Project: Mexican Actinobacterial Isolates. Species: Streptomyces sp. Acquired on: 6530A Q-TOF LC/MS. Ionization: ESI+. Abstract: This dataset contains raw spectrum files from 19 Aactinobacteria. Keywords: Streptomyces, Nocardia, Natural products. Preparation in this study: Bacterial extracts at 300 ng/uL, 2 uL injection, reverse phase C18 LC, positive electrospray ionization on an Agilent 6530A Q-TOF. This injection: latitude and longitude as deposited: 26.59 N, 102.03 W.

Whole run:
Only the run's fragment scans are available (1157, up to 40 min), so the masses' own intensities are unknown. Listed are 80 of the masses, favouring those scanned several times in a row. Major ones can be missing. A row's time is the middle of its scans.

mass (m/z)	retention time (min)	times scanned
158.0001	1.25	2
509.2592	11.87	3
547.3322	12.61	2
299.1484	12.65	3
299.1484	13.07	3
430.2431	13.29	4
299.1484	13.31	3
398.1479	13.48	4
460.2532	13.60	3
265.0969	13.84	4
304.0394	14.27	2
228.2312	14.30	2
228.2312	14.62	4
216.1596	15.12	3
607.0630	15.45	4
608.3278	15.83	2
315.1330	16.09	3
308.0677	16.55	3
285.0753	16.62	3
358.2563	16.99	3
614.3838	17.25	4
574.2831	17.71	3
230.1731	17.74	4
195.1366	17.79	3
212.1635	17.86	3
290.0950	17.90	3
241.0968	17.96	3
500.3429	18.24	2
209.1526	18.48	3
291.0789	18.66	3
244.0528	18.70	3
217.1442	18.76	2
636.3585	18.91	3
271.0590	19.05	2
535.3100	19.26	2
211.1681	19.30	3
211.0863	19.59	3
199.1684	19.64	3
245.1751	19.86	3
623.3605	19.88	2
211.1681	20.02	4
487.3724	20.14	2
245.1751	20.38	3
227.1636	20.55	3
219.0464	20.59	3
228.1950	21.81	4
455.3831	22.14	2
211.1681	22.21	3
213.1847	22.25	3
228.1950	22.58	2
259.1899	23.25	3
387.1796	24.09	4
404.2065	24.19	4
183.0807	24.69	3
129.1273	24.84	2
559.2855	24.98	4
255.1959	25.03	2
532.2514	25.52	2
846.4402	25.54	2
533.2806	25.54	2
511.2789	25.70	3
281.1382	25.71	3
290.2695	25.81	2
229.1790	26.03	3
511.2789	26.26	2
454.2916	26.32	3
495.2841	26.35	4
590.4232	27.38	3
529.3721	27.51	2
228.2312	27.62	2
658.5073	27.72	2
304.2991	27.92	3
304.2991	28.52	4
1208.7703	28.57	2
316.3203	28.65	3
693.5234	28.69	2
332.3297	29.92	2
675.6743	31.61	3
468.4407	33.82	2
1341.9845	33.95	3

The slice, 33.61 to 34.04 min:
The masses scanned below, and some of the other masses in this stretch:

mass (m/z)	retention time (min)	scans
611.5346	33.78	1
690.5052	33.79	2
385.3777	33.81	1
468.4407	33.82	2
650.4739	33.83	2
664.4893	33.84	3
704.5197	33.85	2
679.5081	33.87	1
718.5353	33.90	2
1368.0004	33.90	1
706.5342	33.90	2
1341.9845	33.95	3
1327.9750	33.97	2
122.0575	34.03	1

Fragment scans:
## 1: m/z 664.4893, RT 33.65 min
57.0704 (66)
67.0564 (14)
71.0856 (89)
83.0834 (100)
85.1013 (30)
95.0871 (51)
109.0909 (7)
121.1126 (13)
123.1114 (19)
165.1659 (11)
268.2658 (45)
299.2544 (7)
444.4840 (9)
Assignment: Ion formula C35H71NO8P+; adduct and structure open. Confidence 0.99.
Annotated peaks:
- m/z 57.0704 C4H9+
- m/z 71.0856 C5H11+
- m/z 85.1013 C6H13+
- m/z 95.0871 C7H11+
- m/z 268.2658 C17H34NO+
- m/z 299.2544 C18H35O3+

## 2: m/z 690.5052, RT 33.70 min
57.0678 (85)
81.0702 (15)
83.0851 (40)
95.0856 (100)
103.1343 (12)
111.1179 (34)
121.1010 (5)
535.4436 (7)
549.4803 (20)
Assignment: Ion formula probably C37H73NO8P+. Confidence 0.69.
Annotated peaks:
- m/z 81.0702 C6H9+
- m/z 83.0851 C6H11+
- m/z 95.0856 C7H11+
- m/z 111.1179 C8H15+
- m/z 121.1010 C9H13+

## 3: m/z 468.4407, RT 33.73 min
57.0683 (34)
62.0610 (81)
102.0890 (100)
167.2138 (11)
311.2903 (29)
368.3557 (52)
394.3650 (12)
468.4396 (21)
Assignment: Ion formula C29H58NO3+; adduct and structure open. Confidence 1.00. Class: Fatty Acyls.
Annotated peaks:
- m/z 57.0683 C4H9+
- m/z 62.0610 C2H8NO+
- m/z 311.2903 C20H39O2+
- m/z 368.3557 C23H46NO2+
- m/z 394.3650 C25H48NO2+ (loss of C4H10O)
- m/z 468.4396 C29H58NO3+ (precursor)

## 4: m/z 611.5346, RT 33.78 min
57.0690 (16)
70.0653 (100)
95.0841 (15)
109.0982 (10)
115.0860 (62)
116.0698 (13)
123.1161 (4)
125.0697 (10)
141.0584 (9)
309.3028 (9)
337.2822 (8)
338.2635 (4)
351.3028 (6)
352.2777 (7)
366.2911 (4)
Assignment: Ion formula probably C36H71N2O5+. Confidence 0.69.
Annotated peaks:
- m/z 57.0690 C4H9+
- m/z 70.0653 C4H8N+
- m/z 95.0841 C7H11+
- m/z 115.0860 C5H11N2O+
- m/z 116.0698 C5H10NO2+
- m/z 123.1161 C9H15+
- m/z 125.0697 C6H9N2O+
- m/z 337.2822 C20H37N2O2+
- m/z 351.3028 C21H39N2O2+

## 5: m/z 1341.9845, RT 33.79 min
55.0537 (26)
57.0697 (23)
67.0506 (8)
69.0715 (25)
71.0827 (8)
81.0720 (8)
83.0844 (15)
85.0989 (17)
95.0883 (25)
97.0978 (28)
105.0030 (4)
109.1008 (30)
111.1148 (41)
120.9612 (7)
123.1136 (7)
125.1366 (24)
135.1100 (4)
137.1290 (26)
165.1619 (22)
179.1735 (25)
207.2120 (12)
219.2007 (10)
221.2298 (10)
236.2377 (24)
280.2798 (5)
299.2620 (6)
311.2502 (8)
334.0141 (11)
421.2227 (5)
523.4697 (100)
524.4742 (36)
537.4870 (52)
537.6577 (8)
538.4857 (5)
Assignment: Fragments with one fitting formula: 111.1148 C8H15+, 83.0844 C6H11+, 69.0715 C5H9+, 57.0697 C4H9+, 55.0537 C4H7+.

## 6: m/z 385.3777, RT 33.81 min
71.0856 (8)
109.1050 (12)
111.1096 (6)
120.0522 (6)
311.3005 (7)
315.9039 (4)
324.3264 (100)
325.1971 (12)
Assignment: Fragments with one fitting formula: 71.0856 C5H11+. Candidate ion formulas, none certain: C23H49N2O2+ 0.15.

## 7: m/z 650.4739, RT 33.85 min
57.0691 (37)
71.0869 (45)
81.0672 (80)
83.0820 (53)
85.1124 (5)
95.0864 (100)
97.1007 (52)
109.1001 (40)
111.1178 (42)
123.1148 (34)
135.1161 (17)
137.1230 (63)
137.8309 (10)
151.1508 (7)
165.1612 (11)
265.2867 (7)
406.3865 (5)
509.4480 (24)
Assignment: Ion formula probably C34H69NO8P+. Confidence 0.77.
Annotated peaks:
- m/z 57.0691 C4H9+
- m/z 71.0869 C5H11+
- m/z 95.0864 C7H11+
- m/z 97.1007 C7H13+
- m/z 109.1001 C8H13+
- m/z 111.1178 C8H15+
- m/z 123.1148 C9H15+
- m/z 135.1161 C10H15+
- m/z 265.2867 C19H37+

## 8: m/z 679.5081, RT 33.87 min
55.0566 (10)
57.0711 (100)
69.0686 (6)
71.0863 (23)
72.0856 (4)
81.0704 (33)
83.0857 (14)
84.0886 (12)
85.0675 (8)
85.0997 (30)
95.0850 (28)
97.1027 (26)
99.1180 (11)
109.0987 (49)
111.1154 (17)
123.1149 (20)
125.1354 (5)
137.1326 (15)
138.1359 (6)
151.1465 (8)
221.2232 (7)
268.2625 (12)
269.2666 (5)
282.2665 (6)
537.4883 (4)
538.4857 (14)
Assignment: Likely the lipid PE 31:0 (C36H72NO8P, [M+H]+). What was isolated is the M+1 isotope of that ion. Confidence 0.82.

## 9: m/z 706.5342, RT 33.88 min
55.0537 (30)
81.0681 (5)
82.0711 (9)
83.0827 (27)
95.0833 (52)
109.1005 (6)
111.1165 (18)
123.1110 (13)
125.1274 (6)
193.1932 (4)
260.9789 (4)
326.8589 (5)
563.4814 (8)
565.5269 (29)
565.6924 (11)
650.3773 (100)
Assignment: Ion formula probably C38H77NO8P+. Much of the strong signal is not assigned to this ion.

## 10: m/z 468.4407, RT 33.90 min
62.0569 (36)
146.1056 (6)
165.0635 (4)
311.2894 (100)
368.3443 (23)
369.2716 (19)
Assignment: Ion formula C29H58NO3+; adduct and structure open. This scan alone may not settle the call. Much of the strong signal is not assigned to this ion.

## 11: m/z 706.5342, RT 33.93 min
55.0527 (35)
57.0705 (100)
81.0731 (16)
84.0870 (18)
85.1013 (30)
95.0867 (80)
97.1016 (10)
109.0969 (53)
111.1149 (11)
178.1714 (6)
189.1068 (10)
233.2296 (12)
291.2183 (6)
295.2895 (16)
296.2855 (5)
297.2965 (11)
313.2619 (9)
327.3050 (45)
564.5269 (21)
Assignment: Ion formula probably C38H77NO8P+. This scan alone may not settle the call. Confidence 0.73.
Annotated peaks:
- m/z 55.0527 C4H7+
- m/z 57.0705 C4H9+
- m/z 85.1013 C6H13+
- m/z 95.0867 C7H11+
- m/z 97.1016 C7H13+
- m/z 111.1149 C8H15+
- m/z 291.2183 C15H31O5+
- m/z 327.3050 C24H39+

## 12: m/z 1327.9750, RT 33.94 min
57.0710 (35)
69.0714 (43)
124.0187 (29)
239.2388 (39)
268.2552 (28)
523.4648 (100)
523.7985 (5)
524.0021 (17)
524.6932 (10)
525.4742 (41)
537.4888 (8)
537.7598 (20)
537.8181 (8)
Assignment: Ion formula C70H141N2O16P2+; adduct and structure open. Another ion of the same compound would help confirm this. Much of the strong signal is not assigned to this ion.

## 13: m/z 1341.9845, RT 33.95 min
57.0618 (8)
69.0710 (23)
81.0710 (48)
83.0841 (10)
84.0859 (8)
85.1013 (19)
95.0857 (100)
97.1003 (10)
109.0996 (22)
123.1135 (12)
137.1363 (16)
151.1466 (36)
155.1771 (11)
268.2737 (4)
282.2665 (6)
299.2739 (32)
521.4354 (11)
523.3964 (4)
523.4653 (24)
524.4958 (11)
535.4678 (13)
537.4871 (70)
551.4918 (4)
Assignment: Ion formula probably C74H137N2O18+. Confidence 0.57.
Annotated peaks:
- m/z 69.0710 C5H9+
- m/z 81.0710 C6H9+
- m/z 83.0841 C6H11+
- m/z 85.1013 C6H13+
- m/z 95.0857 C7H11+
- m/z 97.1003 C7H13+
- m/z 109.0996 C8H13+
- m/z 151.1466 C11H19+
- m/z 299.2739 C22H35+

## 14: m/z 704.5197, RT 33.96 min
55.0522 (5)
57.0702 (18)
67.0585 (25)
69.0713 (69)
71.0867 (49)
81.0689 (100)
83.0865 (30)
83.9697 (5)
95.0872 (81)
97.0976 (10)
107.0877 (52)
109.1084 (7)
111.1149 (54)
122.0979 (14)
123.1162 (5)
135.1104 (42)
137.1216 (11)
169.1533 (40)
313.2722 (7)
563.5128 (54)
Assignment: Likely the lipid PE 33:1 (C38H74NO8P, [M+H]+). Confidence 0.75.
Annotated peaks:
- m/z 57.0702 C4H9+
- m/z 69.0713 C5H9+
- m/z 71.0867 C5H11+
- m/z 81.0689 C6H9+
- m/z 83.0865 C6H11+
- m/z 95.0872 C7H11+
- m/z 111.1149 C8H15+
- m/z 122.0979 C8H12N+
- m/z 123.1162 C9H15+
- m/z 313.2722 C19H37O3+
- m/z 563.5128 C33H72O4P+

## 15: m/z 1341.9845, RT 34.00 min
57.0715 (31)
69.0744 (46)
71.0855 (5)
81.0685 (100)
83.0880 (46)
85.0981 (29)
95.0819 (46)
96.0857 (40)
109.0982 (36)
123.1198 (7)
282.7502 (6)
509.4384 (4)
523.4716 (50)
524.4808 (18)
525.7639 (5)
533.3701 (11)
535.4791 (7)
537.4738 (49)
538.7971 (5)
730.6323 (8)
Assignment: Ion formula probably C74H137N2O18+. Much of the strong signal is not assigned to this ion.

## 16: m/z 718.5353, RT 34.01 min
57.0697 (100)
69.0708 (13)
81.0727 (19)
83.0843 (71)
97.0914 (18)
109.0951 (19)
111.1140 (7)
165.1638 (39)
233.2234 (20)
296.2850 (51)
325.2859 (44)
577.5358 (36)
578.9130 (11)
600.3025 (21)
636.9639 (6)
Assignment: Ion formula C39H77NO8P+; adduct and structure open. Confidence 0.91. Class: Glycerophospholipids. This scan alone may not settle the call.
Annotated peaks:
- m/z 57.0697 C4H9+
- m/z 69.0708 C5H9+
- m/z 83.0843 C6H11+
- m/z 165.1638 C12H21+
- m/z 233.2234 C17H29+
- m/z 325.2859 C24H37+
- m/z 577.5358 C34H74O4P+

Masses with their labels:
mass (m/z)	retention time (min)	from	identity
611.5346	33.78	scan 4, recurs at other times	tentatively C36H71N2O5+ (perhaps background, or a peak's tail)
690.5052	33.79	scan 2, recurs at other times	tentatively C37H73NO8P+ (perhaps background, or a peak's tail)
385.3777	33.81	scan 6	unassigned
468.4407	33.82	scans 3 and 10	C29H58NO3+
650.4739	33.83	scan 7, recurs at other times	tentatively C34H69NO8P+ (perhaps background, or a peak's tail)
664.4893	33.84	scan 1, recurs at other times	C35H71NO8P+ (perhaps background, or a peak's tail)
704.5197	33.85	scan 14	likely PE 33:1, C38H74NO8P [M+H]+
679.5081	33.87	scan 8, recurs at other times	perhaps an isotope peak of C36H73NO8P+ (perhaps background, or a peak's tail)
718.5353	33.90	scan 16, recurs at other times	probably C39H77NO8P+ (perhaps background, or a peak's tail)
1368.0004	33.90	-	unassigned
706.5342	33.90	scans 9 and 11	tentatively C38H77NO8P+ (the spectrum may be mixed)
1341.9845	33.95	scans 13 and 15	tentatively C74H137N2O18+
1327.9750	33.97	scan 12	probably C70H141N2O16P2+ (the spectrum may be mixed)
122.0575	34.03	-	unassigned